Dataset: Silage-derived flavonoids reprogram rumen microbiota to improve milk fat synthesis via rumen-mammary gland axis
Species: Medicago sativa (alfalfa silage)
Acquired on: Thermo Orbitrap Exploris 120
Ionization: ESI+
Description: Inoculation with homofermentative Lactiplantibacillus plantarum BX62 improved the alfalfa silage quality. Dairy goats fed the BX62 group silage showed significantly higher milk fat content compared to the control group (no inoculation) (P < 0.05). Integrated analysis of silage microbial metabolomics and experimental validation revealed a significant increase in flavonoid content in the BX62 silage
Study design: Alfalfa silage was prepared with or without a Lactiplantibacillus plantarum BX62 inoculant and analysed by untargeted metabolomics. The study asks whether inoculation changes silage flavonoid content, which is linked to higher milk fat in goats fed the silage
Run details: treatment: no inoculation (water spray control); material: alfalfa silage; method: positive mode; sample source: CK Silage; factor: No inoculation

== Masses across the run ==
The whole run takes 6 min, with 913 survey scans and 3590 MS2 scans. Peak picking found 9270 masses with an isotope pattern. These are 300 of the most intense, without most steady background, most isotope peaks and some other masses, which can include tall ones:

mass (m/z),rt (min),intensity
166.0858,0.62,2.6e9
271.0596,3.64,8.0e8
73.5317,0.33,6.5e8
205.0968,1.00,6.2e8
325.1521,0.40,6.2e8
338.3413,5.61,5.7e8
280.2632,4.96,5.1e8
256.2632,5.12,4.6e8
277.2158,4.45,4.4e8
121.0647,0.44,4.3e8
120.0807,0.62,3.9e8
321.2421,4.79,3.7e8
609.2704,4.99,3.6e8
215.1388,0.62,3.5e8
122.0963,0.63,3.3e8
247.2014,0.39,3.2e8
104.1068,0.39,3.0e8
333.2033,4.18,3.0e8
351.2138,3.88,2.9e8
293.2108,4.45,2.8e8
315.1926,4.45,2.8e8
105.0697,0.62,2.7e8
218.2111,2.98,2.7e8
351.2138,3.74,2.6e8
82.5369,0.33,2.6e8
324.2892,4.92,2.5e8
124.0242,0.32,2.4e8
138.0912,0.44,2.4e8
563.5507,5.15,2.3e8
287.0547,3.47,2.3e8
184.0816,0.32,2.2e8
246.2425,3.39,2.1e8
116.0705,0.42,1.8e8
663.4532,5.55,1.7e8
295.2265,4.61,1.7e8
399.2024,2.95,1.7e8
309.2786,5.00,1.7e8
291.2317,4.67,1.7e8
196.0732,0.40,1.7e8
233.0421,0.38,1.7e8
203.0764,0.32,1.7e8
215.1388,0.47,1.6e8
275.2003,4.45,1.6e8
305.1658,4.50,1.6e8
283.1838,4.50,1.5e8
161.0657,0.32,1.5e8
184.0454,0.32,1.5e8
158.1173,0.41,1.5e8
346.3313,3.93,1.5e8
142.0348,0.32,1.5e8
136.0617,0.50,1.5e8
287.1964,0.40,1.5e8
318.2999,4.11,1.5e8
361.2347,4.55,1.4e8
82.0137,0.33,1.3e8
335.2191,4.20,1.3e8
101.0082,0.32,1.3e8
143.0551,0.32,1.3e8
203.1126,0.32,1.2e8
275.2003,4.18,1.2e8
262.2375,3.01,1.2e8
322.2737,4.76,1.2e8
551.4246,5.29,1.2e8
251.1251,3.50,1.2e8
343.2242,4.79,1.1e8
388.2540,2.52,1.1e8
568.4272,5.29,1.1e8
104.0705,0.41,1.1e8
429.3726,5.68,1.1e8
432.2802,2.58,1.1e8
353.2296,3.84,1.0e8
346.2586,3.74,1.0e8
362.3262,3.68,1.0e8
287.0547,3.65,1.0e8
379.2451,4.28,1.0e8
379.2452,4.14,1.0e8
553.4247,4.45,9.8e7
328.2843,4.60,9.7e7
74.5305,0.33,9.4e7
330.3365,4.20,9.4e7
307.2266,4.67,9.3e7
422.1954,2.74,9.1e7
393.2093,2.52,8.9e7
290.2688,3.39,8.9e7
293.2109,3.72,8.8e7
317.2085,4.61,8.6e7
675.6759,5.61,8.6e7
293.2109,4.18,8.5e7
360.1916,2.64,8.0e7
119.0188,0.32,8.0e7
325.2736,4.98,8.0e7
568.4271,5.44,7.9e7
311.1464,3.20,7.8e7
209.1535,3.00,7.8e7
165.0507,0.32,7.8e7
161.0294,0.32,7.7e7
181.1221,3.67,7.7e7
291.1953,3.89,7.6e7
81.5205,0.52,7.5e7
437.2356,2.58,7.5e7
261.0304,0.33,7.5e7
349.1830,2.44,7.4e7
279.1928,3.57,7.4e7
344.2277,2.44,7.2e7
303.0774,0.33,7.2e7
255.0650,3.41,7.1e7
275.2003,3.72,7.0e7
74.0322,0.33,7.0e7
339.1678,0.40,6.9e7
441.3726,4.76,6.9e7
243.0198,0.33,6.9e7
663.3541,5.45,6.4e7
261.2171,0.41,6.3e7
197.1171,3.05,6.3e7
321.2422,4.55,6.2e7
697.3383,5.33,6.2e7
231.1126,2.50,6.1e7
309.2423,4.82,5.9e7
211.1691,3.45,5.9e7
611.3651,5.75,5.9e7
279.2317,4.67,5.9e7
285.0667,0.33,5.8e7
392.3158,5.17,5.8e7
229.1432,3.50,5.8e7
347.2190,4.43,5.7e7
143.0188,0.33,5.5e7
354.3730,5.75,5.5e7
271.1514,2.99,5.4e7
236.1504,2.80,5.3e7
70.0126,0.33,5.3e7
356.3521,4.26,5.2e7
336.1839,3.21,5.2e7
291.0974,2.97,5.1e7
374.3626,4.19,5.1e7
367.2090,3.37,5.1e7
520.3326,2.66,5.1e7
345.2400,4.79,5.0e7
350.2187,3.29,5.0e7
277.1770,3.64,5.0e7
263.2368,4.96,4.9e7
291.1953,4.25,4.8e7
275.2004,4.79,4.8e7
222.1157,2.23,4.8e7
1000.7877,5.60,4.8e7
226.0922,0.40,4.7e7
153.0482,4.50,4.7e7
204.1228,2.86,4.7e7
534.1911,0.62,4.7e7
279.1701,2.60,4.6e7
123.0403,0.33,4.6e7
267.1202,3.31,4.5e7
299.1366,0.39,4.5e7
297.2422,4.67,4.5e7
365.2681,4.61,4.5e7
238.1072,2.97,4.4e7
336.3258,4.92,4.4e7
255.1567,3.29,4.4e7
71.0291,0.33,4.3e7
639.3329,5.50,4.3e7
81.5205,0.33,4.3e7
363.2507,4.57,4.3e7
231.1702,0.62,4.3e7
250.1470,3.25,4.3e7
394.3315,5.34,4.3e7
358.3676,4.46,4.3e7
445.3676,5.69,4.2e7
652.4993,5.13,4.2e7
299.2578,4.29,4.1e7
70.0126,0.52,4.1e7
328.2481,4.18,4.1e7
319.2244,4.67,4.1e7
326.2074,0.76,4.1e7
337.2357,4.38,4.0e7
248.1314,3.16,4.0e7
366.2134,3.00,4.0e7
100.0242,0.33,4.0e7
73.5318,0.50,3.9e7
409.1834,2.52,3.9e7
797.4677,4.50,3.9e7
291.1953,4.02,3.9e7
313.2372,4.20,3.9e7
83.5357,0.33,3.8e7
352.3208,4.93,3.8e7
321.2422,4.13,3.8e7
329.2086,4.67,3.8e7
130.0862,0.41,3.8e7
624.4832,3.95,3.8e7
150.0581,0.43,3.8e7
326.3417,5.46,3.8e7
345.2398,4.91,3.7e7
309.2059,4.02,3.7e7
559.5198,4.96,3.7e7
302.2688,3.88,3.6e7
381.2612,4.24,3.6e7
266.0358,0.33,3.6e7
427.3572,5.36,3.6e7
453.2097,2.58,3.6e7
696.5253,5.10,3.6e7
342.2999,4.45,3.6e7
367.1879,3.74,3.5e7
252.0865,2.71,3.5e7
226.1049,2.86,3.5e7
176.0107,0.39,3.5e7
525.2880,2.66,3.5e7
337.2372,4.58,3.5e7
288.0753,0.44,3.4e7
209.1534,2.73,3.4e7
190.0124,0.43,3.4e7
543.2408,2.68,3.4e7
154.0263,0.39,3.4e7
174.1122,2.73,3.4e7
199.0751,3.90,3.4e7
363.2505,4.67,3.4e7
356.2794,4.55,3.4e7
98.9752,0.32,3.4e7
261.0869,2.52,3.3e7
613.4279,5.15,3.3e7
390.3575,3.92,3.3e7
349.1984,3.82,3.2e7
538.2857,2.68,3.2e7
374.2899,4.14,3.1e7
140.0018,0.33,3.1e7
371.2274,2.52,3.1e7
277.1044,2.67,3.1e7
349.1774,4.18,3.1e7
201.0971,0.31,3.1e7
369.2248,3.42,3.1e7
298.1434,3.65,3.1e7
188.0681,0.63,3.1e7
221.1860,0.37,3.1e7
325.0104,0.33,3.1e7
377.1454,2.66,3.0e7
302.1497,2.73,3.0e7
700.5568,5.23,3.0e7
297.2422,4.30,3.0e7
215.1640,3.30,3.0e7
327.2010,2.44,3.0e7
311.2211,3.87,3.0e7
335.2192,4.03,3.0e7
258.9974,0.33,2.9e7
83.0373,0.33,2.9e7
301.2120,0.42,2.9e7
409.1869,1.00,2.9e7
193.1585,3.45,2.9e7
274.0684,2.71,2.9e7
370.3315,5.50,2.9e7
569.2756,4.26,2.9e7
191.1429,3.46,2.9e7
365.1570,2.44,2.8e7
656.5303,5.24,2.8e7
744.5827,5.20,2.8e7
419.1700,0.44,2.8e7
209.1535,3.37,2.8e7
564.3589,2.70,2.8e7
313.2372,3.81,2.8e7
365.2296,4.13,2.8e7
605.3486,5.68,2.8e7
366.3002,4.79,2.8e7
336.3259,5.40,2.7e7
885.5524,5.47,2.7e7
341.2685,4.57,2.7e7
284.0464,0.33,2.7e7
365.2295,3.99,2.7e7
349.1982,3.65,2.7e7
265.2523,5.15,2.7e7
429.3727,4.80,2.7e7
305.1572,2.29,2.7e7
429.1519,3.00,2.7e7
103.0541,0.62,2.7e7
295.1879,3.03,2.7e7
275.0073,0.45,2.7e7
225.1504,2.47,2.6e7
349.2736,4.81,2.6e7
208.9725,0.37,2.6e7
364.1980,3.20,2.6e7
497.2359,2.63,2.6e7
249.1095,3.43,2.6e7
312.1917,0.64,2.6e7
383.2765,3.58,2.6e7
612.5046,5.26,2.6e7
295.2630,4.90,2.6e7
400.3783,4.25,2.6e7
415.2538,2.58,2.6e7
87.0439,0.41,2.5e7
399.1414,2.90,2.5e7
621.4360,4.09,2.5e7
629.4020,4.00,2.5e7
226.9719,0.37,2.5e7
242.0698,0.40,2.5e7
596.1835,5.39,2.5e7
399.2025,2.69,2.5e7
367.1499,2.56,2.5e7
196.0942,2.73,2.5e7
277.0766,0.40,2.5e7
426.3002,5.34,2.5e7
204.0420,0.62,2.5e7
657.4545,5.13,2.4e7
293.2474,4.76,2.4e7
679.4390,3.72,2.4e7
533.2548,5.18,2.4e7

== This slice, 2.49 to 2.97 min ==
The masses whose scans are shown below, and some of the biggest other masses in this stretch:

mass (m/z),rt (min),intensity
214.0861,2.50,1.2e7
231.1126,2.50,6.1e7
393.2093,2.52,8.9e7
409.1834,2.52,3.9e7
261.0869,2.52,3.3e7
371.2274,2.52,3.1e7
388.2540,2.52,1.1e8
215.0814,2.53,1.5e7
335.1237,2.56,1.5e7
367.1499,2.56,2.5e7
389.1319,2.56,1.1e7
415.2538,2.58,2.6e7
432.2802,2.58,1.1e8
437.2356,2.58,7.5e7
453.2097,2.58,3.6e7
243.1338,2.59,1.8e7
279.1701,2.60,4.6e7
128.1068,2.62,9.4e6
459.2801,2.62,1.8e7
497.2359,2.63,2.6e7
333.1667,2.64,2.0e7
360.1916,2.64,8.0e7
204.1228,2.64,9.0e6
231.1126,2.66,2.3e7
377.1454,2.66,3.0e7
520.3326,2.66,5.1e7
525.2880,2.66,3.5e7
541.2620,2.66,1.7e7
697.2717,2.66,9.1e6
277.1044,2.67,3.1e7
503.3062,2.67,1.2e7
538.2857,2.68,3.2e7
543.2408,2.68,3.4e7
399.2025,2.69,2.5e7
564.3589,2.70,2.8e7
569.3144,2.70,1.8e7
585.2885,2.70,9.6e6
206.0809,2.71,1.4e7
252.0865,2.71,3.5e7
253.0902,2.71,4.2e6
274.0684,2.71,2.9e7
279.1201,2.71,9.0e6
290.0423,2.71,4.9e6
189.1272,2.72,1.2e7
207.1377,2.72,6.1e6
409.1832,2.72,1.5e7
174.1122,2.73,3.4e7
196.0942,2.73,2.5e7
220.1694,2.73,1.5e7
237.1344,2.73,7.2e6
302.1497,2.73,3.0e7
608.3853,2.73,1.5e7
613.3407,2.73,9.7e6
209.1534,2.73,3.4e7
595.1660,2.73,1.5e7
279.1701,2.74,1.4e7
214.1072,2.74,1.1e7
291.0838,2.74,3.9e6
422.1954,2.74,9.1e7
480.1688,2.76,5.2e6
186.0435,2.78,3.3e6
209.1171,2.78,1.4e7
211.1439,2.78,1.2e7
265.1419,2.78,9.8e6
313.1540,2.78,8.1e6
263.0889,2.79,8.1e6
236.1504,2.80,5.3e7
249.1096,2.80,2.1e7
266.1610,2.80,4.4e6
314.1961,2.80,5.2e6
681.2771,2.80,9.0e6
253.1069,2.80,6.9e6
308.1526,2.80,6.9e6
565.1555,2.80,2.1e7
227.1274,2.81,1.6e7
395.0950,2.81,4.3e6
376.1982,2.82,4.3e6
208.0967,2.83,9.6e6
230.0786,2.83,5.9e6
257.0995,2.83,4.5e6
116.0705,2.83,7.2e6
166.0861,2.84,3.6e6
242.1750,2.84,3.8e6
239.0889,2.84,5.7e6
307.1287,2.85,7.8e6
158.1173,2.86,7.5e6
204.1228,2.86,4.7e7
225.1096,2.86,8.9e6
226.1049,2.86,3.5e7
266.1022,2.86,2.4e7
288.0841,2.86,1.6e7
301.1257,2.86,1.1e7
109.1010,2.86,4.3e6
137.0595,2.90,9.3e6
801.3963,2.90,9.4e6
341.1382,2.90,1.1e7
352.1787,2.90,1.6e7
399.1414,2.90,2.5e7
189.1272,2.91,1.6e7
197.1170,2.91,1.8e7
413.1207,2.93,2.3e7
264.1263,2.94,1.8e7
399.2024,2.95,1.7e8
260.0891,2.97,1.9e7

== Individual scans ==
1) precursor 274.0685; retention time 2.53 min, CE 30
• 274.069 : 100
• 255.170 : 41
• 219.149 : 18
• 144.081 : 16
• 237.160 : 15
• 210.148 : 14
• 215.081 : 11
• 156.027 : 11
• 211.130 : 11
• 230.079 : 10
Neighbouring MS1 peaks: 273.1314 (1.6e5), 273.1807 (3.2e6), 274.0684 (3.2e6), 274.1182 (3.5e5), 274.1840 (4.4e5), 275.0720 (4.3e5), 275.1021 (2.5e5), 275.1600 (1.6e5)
Composition C12H13NNaO5+; not identified further. A better scan would help confirm this.

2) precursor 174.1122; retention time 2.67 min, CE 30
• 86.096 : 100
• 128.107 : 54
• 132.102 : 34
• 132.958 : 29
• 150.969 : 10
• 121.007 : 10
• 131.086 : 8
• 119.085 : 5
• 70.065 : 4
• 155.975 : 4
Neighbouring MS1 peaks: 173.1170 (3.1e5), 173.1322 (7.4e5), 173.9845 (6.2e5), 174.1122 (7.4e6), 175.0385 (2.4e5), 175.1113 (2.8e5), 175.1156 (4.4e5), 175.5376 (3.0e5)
Ion C8H16NO3+, likely [M+H]+ of C8H15NO3; structure open. Class: Carboxylic acids and derivatives. A better scan would help confirm this.
Possible structures for C8H15NO3 [M+H]+ (probability): 0.24 N-acetyl-l-leucine, CC(=O)NC(CC(C)C)C(=O)O | 0.09 N-Acetyl-allo-isoleucine, CCC(C)C(NC(C)=O)C(=O)O | 0.05 N-acetyl-d-norleucine, CCCCC(NC(C)=O)C(=O)O | 0.62 not listed
Peak assignments: 132.102 C6H14NO2+ (loss of C2H2O) | 128.107 C7H14NO+ (loss of CH2O2) | 86.096 C5H12N+ (loss of C3H4O3) | 70.065 C4H8N+

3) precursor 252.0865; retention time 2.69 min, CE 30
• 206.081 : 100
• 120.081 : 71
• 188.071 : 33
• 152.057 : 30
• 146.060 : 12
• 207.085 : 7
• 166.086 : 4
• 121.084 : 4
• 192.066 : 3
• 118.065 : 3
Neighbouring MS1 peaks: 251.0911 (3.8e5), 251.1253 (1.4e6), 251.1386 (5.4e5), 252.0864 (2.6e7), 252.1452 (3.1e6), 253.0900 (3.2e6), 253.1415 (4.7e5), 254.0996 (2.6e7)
Appears at about the same time as scan 1, and together they fit one molecule, C12H13NO5, as [M+Na]+ there and [M+H]+ here. Likely n-carboxyacetyl-d-phenylalanine, O=C(O)CC(=O)NC(Cc1ccccc1)C(=O)O (C12H13NO5, [M+H]+). Class: Carboxylic acids and derivatives.
Possible structures for C12H13NO5 [M+H]+ (probability): 0.74 n-carboxyacetyl-d-phenylalanine, O=C(O)CC(=O)NC(Cc1ccccc1)C(=O)O | 0.26 not listed
Peak assignments: 206.081 C11H12NO3+ (loss of CH2O2) | 188.071 C11H10NO2+ (loss of CH2O2 + H2O) | 146.060 C9H8NO+ | 120.081 C8H10N+ phenylalanine immonium

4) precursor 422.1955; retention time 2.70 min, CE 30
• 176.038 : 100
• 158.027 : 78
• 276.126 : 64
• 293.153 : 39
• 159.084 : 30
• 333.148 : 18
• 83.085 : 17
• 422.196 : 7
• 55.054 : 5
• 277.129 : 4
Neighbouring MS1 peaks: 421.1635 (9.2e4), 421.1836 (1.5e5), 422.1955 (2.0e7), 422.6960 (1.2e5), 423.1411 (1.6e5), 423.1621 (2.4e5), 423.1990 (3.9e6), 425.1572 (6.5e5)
Ion C17H32N3O7S+, likely [M+H]+ of C17H31N3O7S; structure open.
Peak assignments: 422.196 C17H32N3O7S+ (precursor) | 333.148 C14H25N2O5S+ (loss of C3H7NO2) | 293.153 C12H25N2O4S+ | 276.126 C12H22NO4S+ | 176.038 C6H10NO3S+ | 159.084 C8H15OS+ | 158.027 C6H8NO2S+ | 83.085 C6H11+ | 55.054 C4H7+

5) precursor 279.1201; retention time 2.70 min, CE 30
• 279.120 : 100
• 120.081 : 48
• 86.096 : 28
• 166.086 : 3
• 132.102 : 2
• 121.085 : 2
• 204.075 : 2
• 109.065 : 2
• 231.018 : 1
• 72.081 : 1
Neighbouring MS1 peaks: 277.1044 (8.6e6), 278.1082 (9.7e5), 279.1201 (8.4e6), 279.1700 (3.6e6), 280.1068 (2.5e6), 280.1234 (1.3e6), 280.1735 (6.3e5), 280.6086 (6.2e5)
Small ions: 120.081 C8H10N+, 86.096 C5H12N+. Possible markers: 120.081 (phenylalanine immonium), 86.096 (leucine or isoleucine immonium).

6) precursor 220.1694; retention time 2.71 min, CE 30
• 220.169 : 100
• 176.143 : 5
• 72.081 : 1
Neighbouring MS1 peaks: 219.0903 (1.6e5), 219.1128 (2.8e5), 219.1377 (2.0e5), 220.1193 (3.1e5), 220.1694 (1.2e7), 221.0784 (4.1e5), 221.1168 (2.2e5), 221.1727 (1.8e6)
Composition C14H22NO+; not identified further. A better scan would help confirm this.
Peak assignments: 220.169 C14H22NO+ (precursor) | 176.143 C12H18N+ (loss of C2H4O) | 72.081 C4H10N+

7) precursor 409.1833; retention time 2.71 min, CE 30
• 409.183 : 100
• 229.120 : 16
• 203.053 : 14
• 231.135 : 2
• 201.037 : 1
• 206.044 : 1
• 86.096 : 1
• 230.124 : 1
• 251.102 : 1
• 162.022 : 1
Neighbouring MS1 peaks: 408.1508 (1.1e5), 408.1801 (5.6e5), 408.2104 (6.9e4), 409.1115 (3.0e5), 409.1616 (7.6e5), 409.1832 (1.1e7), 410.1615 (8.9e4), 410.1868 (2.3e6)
Ion C19H30NaO8+, likely [M+Na]+ of C19H30O8; structure open. A better scan would help confirm this.
Peak assignments: 409.183 C19H30NaO8+ (precursor) | 231.135 C13H20NaO2+ | 229.120 C13H18NaO2+ | 203.053 C6H12NaO6+ | 201.037 C6H10NaO6+

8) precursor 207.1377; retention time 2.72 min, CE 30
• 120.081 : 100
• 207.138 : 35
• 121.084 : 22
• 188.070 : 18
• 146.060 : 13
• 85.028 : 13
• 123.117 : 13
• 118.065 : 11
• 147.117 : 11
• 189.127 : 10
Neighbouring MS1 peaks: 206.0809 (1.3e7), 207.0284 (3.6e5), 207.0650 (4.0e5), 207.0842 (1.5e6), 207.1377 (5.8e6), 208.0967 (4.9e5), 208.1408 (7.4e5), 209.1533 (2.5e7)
Neutral losses: C2H4O2 to 147.117. Small ions: 147.117 C11H15+, 123.117 C9H15+, 85.028 C4H5O2+.

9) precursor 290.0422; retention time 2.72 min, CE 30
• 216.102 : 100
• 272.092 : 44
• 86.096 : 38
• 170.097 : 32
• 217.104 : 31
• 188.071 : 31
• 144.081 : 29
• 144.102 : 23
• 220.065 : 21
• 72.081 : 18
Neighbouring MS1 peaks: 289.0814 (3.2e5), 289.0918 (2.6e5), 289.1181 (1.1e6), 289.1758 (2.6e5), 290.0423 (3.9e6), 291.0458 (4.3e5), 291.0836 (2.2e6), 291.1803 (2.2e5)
Elutes with scan 3, and together they fit one molecule, C12H13NO5, as [M+H]+ there and [M+K]+ here. So this ion is probably C12H13KNO5+.

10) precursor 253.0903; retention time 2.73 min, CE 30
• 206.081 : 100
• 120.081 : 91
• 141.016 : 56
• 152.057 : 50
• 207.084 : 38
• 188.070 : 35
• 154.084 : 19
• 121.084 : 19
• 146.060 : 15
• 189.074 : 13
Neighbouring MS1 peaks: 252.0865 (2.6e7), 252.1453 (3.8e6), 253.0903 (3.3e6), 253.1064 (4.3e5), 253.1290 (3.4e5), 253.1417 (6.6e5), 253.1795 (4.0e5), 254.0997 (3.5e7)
Tentatively n-carboxyacetyl-d-phenylalanine, O=C(O)CC(=O)NC(Cc1ccccc1)C(=O)O (C12H13NO5, [M+H]+). The selected precursor is its M+1 isotope peak.

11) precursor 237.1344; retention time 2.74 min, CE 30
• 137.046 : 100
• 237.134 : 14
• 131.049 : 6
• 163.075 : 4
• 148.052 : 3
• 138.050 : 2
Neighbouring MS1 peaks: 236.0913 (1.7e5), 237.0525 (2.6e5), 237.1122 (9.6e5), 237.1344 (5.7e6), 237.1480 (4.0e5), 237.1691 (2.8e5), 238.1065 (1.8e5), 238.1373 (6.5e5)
Formula candidates: C11H17N4O2+, score 0.90. The first would be C11H16N4O2 as [M+H]+. If C11H17N4O2+: fragments: 137.046 C5H5N4O+, 131.049 C9H7O+.

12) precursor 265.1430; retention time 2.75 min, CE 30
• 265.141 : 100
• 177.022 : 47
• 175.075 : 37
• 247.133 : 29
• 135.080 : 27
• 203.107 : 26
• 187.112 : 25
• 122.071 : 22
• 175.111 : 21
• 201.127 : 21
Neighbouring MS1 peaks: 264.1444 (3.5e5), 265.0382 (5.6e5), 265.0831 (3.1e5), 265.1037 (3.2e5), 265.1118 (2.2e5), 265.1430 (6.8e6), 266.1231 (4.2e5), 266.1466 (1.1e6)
Neutral losses: H2O to 247.133, CH2O2 + H2O to 201.127. Small ions: 135.080 C9H11O+, 122.071 C6H8N3+.

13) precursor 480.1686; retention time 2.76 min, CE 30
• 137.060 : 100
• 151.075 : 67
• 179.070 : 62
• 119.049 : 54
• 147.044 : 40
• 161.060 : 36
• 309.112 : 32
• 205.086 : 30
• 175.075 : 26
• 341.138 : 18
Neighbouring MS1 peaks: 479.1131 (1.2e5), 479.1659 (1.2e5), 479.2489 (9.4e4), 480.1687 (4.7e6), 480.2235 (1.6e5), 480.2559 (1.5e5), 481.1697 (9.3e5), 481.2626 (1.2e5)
Tentative composition C23H30NO8S+.
Peak assignments: 341.138 C20H21O5+ | 309.112 C19H17O4+ | 205.086 C12H13O3+ | 179.070 C10H11O3+ | 175.075 C11H11O2+ | 161.060 C10H9O2+ | 151.075 C9H11O2+ | 147.044 C9H7O2+ | 137.060 C8H9O2+ | 119.049 C8H7O+

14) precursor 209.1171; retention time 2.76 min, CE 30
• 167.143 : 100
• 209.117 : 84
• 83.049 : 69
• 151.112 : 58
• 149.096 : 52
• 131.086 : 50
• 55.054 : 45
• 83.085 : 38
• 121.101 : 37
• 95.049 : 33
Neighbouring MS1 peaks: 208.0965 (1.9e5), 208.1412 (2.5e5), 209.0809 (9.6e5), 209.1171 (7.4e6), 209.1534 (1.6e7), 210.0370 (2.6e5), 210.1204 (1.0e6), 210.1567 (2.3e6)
Composition C12H17O3+; not identified further. The spectrum may be mixed.
Peak assignments: 209.117 C12H17O3+ (precursor) | 151.112 C10H15O+ (loss of C2H2O2) | 149.096 C10H13O+ (loss of C2H4O2) | 131.086 C10H11+ (loss of C2H6O3) | 121.101 C9H13+ (loss of C3H4O3) | 95.049 C6H7O+ | 83.085 C6H11+ | 83.049 C5H7O+ | 55.054 C4H7+

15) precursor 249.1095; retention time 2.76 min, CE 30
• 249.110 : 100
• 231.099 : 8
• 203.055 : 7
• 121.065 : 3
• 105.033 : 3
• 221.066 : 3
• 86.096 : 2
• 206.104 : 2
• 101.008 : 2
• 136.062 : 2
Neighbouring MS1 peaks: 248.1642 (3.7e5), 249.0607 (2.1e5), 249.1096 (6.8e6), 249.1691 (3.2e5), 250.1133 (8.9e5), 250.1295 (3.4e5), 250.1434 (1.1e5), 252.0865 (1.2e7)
Neutral losses: H2O to 231.099, HNCO to 206.104. Small ions: 136.062 C5H6N5+, 121.065 C8H9O+, 86.096 C5H12N+. Possible markers: 136.062 (protonated adenine), 86.096 (leucine or isoleucine immonium).

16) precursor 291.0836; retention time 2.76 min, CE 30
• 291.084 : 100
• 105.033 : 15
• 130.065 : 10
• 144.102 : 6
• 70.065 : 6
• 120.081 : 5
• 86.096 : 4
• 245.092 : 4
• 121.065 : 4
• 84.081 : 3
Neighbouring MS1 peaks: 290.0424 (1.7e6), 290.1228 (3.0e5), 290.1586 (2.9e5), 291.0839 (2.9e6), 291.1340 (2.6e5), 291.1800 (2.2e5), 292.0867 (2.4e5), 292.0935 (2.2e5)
Small ions: 144.102 C7H14NO2+, 130.065 C9H8N+, 121.065 C8H9O+, 120.081 C8H10N+, 86.096 C5H12N+, 84.081 C5H10N+, 70.065 C4H8N+. Possible markers: 130.065 (indole methylene), 120.081 (phenylalanine immonium), 86.096 (leucine or isoleucine immonium).

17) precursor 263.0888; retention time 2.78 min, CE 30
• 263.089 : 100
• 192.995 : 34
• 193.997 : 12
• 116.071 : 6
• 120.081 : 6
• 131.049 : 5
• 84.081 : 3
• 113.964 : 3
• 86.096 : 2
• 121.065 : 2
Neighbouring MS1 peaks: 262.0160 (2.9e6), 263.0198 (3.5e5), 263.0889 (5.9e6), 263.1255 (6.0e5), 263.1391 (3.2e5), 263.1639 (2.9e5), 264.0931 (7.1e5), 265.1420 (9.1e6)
Small ions: 121.065 C8H9O+, 120.081 C8H10N+, 116.071 C5H10NO2+, 86.096 C5H12N+, 84.081 C5H10N+. Possible markers: 120.081 (phenylalanine immonium).

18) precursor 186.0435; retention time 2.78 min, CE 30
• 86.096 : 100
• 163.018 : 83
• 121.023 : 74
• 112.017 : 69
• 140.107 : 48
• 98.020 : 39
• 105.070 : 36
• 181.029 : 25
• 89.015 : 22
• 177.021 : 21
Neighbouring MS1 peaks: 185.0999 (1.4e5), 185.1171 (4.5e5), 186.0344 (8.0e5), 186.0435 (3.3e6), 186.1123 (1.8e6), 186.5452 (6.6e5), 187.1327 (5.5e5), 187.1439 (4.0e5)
Unknown. The spectrum may be mixed.

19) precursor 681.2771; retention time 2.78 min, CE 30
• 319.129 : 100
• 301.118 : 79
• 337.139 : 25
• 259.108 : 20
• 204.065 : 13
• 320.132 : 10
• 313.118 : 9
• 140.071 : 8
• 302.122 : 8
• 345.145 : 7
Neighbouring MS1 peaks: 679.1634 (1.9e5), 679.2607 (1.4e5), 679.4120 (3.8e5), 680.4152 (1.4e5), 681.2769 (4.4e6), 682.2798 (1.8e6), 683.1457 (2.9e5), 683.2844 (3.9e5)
Formula candidates: C34H41N4O11+, score 0.20. Small ions: 140.071 C7H10NO2+.

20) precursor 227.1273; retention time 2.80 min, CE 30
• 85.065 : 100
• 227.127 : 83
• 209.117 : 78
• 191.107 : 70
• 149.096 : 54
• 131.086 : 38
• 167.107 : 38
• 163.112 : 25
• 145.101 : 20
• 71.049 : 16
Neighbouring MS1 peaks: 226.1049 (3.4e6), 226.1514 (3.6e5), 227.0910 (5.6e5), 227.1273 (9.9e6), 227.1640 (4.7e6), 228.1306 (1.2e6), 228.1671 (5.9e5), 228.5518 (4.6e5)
[M+H]+ of C12H18O4. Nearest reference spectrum 12-hydroxyjasmonic acid, O=C(O)CC1CCC(=O)C1CC=CCCO; the fit is partial, so an isomer is as likely.
Peak assignments: 227.127 C12H19O4+ (precursor) | 209.117 C12H17O3+ (loss of H2O) | 191.107 C12H15O2+ (loss of 2 H2O) | 167.107 C10H15O2+ (loss of C2H4O2) | 163.112 C11H15O+ (loss of CH2O2 + H2O) | 149.096 C10H13O+ (loss of C2H6O3) | 145.101 C11H13+ | 131.086 C10H11+ | 85.065 C5H9O+ | 71.049 C4H7O+

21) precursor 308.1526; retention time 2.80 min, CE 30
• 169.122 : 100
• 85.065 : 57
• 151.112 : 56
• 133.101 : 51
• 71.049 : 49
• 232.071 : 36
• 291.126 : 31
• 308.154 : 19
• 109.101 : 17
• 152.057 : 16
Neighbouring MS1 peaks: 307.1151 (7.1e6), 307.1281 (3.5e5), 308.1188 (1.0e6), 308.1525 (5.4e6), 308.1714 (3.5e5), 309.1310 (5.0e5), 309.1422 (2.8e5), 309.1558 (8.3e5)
Composition C13H26NO5S+; not identified further.
Peak assignments: 308.154 C13H26NO5S+ (precursor) | 291.126 C13H23O5S+ (loss of NH3) | 169.122 C10H17O2+ | 151.112 C10H15O+ | 133.101 C10H13+ | 109.101 C8H13+ | 85.065 C5H9O+ | 71.049 C4H7O+

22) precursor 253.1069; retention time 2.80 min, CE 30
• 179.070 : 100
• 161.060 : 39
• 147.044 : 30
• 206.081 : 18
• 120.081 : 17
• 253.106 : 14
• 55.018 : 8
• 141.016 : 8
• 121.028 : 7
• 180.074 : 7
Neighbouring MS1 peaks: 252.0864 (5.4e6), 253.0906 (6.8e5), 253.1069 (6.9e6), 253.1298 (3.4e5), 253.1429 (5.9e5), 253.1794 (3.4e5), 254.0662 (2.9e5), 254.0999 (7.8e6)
Formula candidates: C13H17O5+, score 0.58. The first would be C13H16O5 as [M+H]+. If C13H17O5+: peaks explained: 179.070 C10H11O3+, 161.060 C10H9O2+, 147.044 C9H7O2+, 121.028 C7H5O2+, 55.018 C3H3O+.

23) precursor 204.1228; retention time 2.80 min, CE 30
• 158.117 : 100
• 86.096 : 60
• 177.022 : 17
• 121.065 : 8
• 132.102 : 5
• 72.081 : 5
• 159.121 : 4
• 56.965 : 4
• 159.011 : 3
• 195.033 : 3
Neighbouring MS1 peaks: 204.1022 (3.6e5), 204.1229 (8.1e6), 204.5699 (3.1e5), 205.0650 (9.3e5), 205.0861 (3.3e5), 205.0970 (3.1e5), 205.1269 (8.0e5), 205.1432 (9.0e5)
Composition C9H18NO4+; not identified further.
Peak assignments: 158.117 C8H16NO2+ (loss of CH2O2) | 132.102 C6H14NO2+ (loss of C3H4O2) | 121.065 C8H9O+ | 86.096 C5H12N+ | 72.081 C4H10N+

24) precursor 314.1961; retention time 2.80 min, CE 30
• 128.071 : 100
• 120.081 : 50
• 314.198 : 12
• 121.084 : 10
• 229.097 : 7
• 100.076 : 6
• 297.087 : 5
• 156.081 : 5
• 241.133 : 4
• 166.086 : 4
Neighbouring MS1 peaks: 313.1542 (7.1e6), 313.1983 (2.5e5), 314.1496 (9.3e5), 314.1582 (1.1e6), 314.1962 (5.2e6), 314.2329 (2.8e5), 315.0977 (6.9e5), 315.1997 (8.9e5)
Formula only (level 4): C16H27NO5, [M+H]+.
Peak assignments: 314.198 C16H28NO5+ (precursor) | 156.081 C11H10N+ | 128.071 C6H10NO2+ | 120.081 C8H10N+ | 100.076 C5H10NO+

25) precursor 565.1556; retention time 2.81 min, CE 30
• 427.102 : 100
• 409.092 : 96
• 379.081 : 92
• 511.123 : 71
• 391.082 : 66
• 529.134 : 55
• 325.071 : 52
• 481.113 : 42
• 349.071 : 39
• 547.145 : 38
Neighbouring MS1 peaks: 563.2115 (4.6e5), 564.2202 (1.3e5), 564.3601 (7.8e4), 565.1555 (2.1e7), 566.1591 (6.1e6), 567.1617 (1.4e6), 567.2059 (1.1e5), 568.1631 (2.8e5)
Level 2: Isoschaftoside | C26H28O14 | [M+H]+ | O=c1cc(-c2ccc(O)cc2)oc2c(C3OC(CO)C(O)C(O)C3O)c(O)c(C3OCC(O)C(O)C3O)c(O)c12 The isomer Schaftoside (O=c1cc(-c2ccc(O)cc2)oc2c(C3OCC(O)C(O)C3O)c(O)c(C3OC(CO)C(O)C(O)C3O)c(O)c12) fits about as well.
Peak assignments: 547.145 C26H27O13+ (loss of H2O) | 529.134 C26H25O12+ (loss of 2 H2O) | 511.123 C26H23O11+ (loss of 3 H2O) | 481.113 C25H21O10+ | 427.102 C22H19O9+ | 325.071 C18H13O6+

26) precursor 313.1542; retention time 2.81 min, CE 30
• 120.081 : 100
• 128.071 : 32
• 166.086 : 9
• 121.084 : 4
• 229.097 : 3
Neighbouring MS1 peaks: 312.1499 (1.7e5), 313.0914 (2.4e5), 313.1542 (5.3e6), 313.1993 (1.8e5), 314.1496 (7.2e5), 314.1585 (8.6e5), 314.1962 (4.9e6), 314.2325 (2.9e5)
[M+H]+ of C18H20N2O3: Phe-Phe, NC(Cc1ccccc1)C(=O)NC(Cc1ccccc1)C(=O)O, or an isomer much like it. Class: Carboxylic acids and derivatives.
Peak assignments: 166.086 C9H12NO2+ | 128.071 C6H10NO2+ | 120.081 C8H10N+

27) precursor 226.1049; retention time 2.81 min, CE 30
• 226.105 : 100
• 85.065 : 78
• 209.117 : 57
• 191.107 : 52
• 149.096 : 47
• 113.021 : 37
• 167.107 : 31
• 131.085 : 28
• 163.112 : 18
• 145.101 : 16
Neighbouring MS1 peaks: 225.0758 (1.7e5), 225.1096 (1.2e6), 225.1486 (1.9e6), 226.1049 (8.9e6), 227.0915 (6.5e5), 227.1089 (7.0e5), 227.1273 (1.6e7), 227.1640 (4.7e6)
Composition C9H17NNaO4+; not identified further. Another ion of the same compound would help confirm this. Some main peaks are unassigned, so the spectrum may be mixed.

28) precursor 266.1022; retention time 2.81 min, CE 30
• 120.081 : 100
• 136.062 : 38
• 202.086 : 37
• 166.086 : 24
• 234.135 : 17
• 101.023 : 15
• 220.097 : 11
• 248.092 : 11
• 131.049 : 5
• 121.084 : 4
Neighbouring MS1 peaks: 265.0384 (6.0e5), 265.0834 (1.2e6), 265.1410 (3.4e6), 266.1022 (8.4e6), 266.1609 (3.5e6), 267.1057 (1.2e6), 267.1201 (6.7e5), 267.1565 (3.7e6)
Tentatively N-succinyl-phenylalanine, O=C(O)CCC(=O)NC(Cc1ccccc1)C(=O)O (C13H15NO5, [M+H]+).
Possible structures for C13H15NO5 [M+H]+ (probability): 0.61 N-succinyl-phenylalanine, O=C(O)CCC(=O)NC(Cc1ccccc1)C(=O)O | 0.39 not listed
Peak assignments: 248.092 C13H14NO4+ (loss of H2O) | 220.097 C12H14NO3+ (loss of CH2O2) | 202.086 C12H12NO2+ (loss of CH2O2 + H2O) | 166.086 C9H12NO2+ | 131.049 C9H7O+ | 120.081 C8H10N+ | 101.023 C4H5O3+

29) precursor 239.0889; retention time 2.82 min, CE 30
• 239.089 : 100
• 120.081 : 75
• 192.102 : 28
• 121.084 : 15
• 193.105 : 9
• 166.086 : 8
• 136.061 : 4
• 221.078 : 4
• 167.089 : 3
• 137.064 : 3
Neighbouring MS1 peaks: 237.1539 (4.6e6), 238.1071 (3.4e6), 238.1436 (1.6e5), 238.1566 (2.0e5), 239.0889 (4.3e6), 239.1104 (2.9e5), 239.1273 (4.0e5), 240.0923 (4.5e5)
Small ions: 136.061 C5H6N5+, 120.081 C8H10N+. Possible markers: 120.081 (phenylalanine immonium).

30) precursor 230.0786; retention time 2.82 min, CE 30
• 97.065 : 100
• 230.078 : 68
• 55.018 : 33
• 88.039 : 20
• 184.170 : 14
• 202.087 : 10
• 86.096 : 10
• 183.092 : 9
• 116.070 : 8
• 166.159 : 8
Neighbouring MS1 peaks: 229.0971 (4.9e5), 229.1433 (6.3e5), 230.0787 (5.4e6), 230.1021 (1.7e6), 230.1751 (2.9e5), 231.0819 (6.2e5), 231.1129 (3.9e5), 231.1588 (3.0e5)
Tentatively N-acetylphenylalanine, CC(=O)NC(Cc1ccccc1)C(=O)O (C11H13NO3, [M+Na]+). Another ion of the same compound would help confirm this.
Peak assignments: 230.078 C11H13NNaO3+ (precursor) | 116.070 C5H10NO2+ | 97.065 C6H9O+ | 88.039 C3H6NO2+ | 55.018 C3H3O+

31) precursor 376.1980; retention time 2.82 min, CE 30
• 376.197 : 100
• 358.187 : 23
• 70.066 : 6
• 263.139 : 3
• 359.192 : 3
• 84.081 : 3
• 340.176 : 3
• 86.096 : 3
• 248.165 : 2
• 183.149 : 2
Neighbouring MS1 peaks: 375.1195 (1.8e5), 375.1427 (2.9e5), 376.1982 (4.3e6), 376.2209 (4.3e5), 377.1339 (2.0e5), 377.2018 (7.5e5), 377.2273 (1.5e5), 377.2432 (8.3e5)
Formula only (level 4): C18H25N5O4, [M+H]+.
Peak assignments: 376.197 C18H26N5O4+ (precursor) | 358.187 C18H24N5O3+ (loss of H2O) | 340.176 C18H22N5O2+ (loss of 2 H2O) | 263.139 C14H19N2O3+ | 248.165 C15H22NO2+ | 183.149 C10H19N2O+ | 86.096 C5H12N+ | 84.081 C5H10N+ | 70.066 C4H8N+

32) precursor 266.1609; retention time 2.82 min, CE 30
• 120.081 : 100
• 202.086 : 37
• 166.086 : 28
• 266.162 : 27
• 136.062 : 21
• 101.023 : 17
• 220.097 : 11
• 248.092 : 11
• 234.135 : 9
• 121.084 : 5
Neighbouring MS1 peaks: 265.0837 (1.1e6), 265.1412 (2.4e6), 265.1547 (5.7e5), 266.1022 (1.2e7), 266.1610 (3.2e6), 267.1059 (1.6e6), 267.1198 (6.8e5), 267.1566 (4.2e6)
Formula candidates: C12H20N5O2+, score 0.43. Small ions: 136.062 C5H6N5+, 120.081 C8H10N+. Possible markers: 136.062 (protonated adenine), 120.081 (phenylalanine immonium). The spectrum may be mixed.

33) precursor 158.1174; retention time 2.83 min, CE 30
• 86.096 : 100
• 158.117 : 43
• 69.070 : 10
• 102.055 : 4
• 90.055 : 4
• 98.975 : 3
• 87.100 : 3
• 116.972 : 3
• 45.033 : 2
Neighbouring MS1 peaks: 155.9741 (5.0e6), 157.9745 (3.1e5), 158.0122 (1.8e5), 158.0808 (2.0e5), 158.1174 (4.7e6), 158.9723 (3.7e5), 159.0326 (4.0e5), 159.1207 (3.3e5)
Comes out with scan 23, which has this ion among its fragments, so it may be a piece formed before the scan. Without that clue: Composition C8H16NO2+; not identified further. Possibly formed in the source.
Peak assignments: 158.117 C8H16NO2+ (precursor) | 86.096 C5H12N+ (loss of C3H4O2) | 69.070 C5H9+ (loss of C3H7NO2)

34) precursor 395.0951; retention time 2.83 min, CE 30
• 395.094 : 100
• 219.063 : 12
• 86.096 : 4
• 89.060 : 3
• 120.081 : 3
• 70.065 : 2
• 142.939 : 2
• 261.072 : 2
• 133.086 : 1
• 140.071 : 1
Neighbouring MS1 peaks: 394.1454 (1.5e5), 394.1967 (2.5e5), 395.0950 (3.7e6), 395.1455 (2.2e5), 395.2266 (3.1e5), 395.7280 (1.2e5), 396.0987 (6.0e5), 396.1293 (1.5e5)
Neutral losses: C6H8O6 to 219.063. Small ions: 140.071 C7H10NO2+, 133.086 C6H13O3+, 120.081 C8H10N+, 89.060 C4H9O2+, 86.096 C5H12N+, 70.065 C4H8N+. Possible markers: 120.081 (phenylalanine immonium), 89.060 (polyethylene glycol unit), 86.096 (leucine or isoleucine immonium).

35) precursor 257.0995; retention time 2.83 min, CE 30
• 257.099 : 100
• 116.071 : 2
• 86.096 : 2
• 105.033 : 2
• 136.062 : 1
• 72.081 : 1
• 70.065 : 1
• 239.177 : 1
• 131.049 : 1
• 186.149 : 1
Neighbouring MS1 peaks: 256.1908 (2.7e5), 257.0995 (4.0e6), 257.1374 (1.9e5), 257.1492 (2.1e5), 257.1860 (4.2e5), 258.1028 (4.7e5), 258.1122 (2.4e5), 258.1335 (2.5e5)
Small ions: 136.062 C5H6N5+, 116.071 C5H10NO2+, 86.096 C5H12N+, 72.081 C4H10N+, 70.065 C4H8N+. Possible markers: 136.062 (protonated adenine), 86.096 (leucine or isoleucine immonium), 70.065 (proline immonium).

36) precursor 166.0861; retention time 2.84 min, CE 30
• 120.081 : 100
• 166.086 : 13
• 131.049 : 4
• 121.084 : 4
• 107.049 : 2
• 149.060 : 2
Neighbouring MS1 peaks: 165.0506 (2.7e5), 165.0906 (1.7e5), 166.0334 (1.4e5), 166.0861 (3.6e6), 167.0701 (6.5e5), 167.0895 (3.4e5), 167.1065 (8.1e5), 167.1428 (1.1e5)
Phenylalanine, C9H11NO2, [M+H]+, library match (level 2). SMILES NC(Cc1ccccc1)C(=O)O.
Peak assignments: 166.086 C9H12NO2+ (precursor) | 149.060 C9H9O2+ (loss of NH3) | 131.049 C9H7O+ (loss of H2O + NH3) | 120.081 C8H10N+ (loss of CH2O2) | 107.049 C7H7O+ (loss of C2H5NO)

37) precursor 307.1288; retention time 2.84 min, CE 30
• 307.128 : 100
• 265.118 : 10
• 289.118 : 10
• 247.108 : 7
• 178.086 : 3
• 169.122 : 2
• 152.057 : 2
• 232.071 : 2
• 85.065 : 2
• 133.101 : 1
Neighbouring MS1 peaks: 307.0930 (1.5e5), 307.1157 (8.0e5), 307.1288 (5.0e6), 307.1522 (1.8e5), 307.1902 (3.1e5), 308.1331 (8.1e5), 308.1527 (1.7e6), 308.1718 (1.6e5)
Ion C15H19N2O5+, likely [M+H]+ of C15H18N2O5; structure open.
Peak assignments: 307.128 C15H19N2O5+ (precursor) | 289.118 C15H17N2O4+ (loss of H2O) | 265.118 C13H17N2O4+ (loss of C2H2O) | 247.108 C13H15N2O3+ (loss of C2H4O2) | 178.086 C10H12NO2+ | 133.101 C10H13+ | 85.065 C5H9O+

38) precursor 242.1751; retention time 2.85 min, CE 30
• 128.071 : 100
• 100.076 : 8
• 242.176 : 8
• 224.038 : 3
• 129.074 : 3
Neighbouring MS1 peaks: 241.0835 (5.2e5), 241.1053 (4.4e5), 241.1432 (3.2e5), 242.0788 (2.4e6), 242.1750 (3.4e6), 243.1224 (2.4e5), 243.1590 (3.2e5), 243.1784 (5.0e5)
Composition C13H24NO3+; not identified further.
Peak assignments: 242.176 C13H24NO3+ (precursor) | 128.071 C6H10NO2+ | 100.076 C5H10NO+

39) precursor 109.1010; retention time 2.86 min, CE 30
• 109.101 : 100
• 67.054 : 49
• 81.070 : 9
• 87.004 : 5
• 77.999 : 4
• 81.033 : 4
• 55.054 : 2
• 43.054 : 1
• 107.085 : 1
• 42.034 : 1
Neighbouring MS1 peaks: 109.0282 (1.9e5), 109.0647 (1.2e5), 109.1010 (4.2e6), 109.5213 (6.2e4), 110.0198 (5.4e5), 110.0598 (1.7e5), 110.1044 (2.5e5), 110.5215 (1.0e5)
Composition C8H13+; not identified further.
Peak assignments: 109.101 C8H13+ (precursor) | 81.070 C6H9+ (loss of C2H4) | 67.054 C5H7+ (loss of C3H6) | 55.054 C4H7+ (loss of C4H6)

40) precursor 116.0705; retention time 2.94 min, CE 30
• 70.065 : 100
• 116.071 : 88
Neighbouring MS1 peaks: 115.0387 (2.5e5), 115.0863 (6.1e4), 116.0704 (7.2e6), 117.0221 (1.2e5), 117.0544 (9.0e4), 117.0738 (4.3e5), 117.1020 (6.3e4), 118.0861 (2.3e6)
Tentatively Proline, O=C(O)C1CCCN1 (C5H9NO2, [M+H]+).
Possible structures for C5H9NO2 [M+H]+ (probability): 0.54 Proline, O=C(O)C1CCCN1 | 0.46 not listed
Peak assignments: 116.071 C5H10NO2+ (precursor) | 70.065 C4H8N+ (loss of CH2O2)

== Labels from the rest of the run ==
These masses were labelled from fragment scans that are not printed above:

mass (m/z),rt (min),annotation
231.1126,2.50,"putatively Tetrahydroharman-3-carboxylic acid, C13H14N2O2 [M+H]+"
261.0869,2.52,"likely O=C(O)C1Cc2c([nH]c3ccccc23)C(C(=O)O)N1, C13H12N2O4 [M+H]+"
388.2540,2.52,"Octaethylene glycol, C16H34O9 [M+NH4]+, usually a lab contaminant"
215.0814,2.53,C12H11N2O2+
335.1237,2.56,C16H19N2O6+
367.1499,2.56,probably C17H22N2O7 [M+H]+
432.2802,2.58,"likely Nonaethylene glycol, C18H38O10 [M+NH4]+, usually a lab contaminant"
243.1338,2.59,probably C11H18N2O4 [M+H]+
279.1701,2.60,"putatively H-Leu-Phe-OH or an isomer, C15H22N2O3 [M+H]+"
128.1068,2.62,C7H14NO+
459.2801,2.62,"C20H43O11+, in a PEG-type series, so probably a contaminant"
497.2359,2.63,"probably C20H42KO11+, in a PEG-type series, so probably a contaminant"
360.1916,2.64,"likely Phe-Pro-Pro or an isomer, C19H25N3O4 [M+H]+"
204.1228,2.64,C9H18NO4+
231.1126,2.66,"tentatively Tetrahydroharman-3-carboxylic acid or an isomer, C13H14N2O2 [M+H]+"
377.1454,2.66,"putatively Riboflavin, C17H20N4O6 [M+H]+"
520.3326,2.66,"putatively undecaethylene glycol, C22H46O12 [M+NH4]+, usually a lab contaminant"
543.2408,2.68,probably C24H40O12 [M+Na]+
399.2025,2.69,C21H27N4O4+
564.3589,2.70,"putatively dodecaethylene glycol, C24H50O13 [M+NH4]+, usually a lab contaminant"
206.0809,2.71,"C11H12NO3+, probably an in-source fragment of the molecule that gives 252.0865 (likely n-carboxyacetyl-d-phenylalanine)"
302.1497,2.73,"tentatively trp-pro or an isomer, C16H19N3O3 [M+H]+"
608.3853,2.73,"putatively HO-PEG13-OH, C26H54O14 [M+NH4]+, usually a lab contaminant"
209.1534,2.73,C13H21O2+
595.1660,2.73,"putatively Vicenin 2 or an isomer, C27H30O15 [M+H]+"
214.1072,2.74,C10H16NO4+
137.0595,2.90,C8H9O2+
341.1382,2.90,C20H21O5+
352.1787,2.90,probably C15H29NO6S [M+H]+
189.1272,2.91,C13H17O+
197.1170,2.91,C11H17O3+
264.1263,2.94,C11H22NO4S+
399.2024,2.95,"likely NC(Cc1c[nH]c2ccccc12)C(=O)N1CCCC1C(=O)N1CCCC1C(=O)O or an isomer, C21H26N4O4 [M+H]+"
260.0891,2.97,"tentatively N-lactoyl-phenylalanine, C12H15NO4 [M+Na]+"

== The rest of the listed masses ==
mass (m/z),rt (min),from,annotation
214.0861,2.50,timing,probably [M+H-NH3]+ of the molecule that gives 231.1126 (putatively Tetrahydroharman-3-carboxylic acid)
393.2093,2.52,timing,"probably [M+Na]+ of the molecule that gives 388.2540 (Octaethylene glycol), usually a lab contaminant"
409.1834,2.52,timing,"probably [M+K]+ of the molecule that gives 388.2540 (Octaethylene glycol), usually a lab contaminant"
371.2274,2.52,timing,"probably [M+H]+ of the molecule that gives 388.2540 (Octaethylene glycol), usually a lab contaminant"
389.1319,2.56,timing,probably [M+Na]+ of the molecule that gives 367.1499 (C17H22N2O7)
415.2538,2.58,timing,"probably [M+H]+ of the molecule that gives 432.2802 (likely Nonaethylene glycol), usually a lab contaminant"
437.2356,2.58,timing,"probably [M+Na]+ of the molecule that gives 432.2802 (likely Nonaethylene glycol), usually a lab contaminant"
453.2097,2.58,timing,"probably [M+K]+ of the molecule that gives 432.2802 (likely Nonaethylene glycol), usually a lab contaminant"
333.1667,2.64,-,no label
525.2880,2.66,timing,"probably [M+Na]+ of the molecule that gives 520.3326 (putatively undecaethylene glycol), usually a lab contaminant"
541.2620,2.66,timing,"probably [M+K]+ of the molecule that gives 520.3326 (putatively undecaethylene glycol), usually a lab contaminant"
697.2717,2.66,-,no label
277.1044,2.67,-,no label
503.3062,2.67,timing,"probably [M+H]+ of the molecule that gives 520.3326 (putatively undecaethylene glycol), usually a lab contaminant"
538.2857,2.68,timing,probably [M+NH4]+ of the molecule that gives 543.2408 (C24H40O12)
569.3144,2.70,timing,"probably [M+Na]+ of the molecule that gives 564.3589 (putatively dodecaethylene glycol), usually a lab contaminant"
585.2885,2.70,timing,"probably [M+K]+ of the molecule that gives 564.3589 (putatively dodecaethylene glycol), usually a lab contaminant"
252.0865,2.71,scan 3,"likely n-carboxyacetyl-d-phenylalanine, C12H13NO5 [M+H]+"
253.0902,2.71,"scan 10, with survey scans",probably an isotope peak of 252.0865
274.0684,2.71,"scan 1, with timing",probably [M+Na]+ of the molecule that gives 252.0865 (likely n-carboxyacetyl-d-phenylalanine)
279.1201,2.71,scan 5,no label
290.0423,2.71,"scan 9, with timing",probably [M+K]+ of the molecule that gives 252.0865 (likely n-carboxyacetyl-d-phenylalanine)
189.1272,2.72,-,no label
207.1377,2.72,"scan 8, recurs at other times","no label (perhaps background, or a peak's tail)"
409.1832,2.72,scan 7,"probably C19H30O8 [M+Na]+, in a PEG-type series, so probably a contaminant"
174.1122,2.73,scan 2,probably C8H15NO3 [M+H]+
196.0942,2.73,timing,probably [M+Na]+ of the molecule that gives 174.1122 (C8H15NO3)
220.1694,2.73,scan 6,probably C14H22NO+
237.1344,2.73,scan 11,no label
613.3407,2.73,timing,"probably [M+Na]+ of the molecule that gives 608.3853 (putatively HO-PEG13-OH), usually a lab contaminant"
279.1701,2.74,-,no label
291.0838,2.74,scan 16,no label
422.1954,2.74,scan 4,probably C17H31N3O7S [M+H]+
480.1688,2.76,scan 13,tentatively C23H30NO8S+
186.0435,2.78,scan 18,no label
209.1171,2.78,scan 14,C12H17O3+ (the spectrum may be mixed)
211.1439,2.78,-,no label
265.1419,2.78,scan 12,no label
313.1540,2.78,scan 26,"Phe-Phe or an isomer, C18H20N2O3 [M+H]+"
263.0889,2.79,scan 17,no label
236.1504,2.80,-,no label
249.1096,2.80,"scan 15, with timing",probably [M+Na]+ of the molecule that gives 227.1274 (tentatively 12-hydroxyjasmonic acid or an isomer)
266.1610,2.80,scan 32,no label
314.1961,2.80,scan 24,probably C16H27NO5 [M+H]+
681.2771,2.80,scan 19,no label
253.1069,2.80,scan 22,no label
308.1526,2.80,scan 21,C13H26NO5S+
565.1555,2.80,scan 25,"putatively Isoschaftoside or an isomer, C26H28O14 [M+H]+"
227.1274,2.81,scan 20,"tentatively 12-hydroxyjasmonic acid or an isomer, C12H18O4 [M+H]+"
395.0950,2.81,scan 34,no label
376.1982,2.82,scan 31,probably C18H25N5O4 [M+H]+
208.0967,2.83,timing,probably [M+H]+ of the molecule that gives 230.0786 (tentatively N-acetylphenylalanine)
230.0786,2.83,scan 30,"tentatively N-acetylphenylalanine, C11H13NO3 [M+Na]+"
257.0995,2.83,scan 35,no label
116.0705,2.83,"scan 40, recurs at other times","tentatively Proline, C5H9NO2 [M+H]+ (perhaps background, or a peak's tail)"
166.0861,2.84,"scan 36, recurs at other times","putatively Phenylalanine, C9H11NO2 [M+H]+ (perhaps background, or a peak's tail)"
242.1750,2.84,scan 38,C13H24NO3+
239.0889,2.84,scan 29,no label
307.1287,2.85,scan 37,probably C15H18N2O5 [M+H]+
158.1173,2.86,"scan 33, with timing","C8H16NO2+, probably an in-source fragment of the molecule that gives 204.1228 (C9H18NO4+)"
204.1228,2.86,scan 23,C9H18NO4+
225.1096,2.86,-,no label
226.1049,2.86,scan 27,probably C9H17NNaO4+ (the spectrum may be mixed)
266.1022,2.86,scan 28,"tentatively N-succinyl-phenylalanine, C13H15NO5 [M+H]+"
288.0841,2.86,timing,probably [M+Na]+ of the molecule that gives 266.1022 (tentatively N-succinyl-phenylalanine)
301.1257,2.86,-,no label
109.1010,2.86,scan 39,C8H13+
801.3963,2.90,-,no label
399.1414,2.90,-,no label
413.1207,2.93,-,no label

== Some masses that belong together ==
- At 2.50 min, 2 masses probably come from one molecule, putatively Tetrahydroharman-3-carboxylic acid (C13H14N2O2): 231.1126 [M+H]+ and 214.0861 [M+H-NH3]+.
- At 2.52 min, 4 masses probably come from one molecule, Octaethylene glycol (C16H34O9), usually a lab contaminant: 388.2540 [M+NH4]+, 371.2274 [M+H]+, 393.2093 [M+Na]+ and 409.1834 [M+K]+.
- At 2.56 min, 2 masses probably come from one molecule, C17H22N2O7: 367.1499 [M+H]+ and 389.1319 [M+Na]+.
- At 2.58 min, 4 masses probably come from one molecule, likely Nonaethylene glycol (C18H38O10), usually a lab contaminant: 432.2802 [M+NH4]+, 415.2538 [M+H]+, 437.2356 [M+Na]+ and 453.2097 [M+K]+.
- At 2.66 min, 4 masses probably come from one molecule, putatively undecaethylene glycol (C22H46O12), usually a lab contaminant: 520.3326 [M+NH4]+, 503.3062 [M+H]+, 525.2880 [M+Na]+ and 541.2620 [M+K]+.
- At 2.68 min, 2 masses probably come from one molecule, C24H40O12: 543.2408 [M+Na]+ and 538.2857 [M+NH4]+.
- At 2.70 min, 3 masses probably come from one molecule, putatively dodecaethylene glycol (C24H50O13), usually a lab contaminant: 564.3589 [M+NH4]+, 569.3144 [M+Na]+ and 585.2885 [M+K]+.
- At 2.71 min, 4 masses probably come from one molecule, likely n-carboxyacetyl-d-phenylalanine (C12H13NO5): 252.0865 [M+H]+, 274.0684 [M+Na]+, 290.0423 [M+K]+ and 206.0809 fragment.
- At 2.73 min, 2 masses probably come from one molecule, putatively HO-PEG13-OH (C26H54O14), usually a lab contaminant: 608.3853 [M+NH4]+ and 613.3407 [M+Na]+.
- At 2.73 min, 2 masses probably come from one molecule, C8H15NO3: 174.1122 [M+H]+ and 196.0942 [M+Na]+.
- At 2.81 min, 2 masses probably come from one molecule, tentatively 12-hydroxyjasmonic acid or an isomer (C12H18O4): 227.1274 [M+H]+ and 249.1096 [M+Na]+.
- At 2.83 min, 2 masses probably come from one molecule, tentatively N-acetylphenylalanine (C11H13NO3): 230.0786 [M+Na]+ and 208.0967 [M+H]+.
- At 2.86 min, 2 masses probably come from one molecule, tentatively N-succinyl-phenylalanine (C13H15NO5): 266.1022 [M+H]+ and 288.0841 [M+Na]+.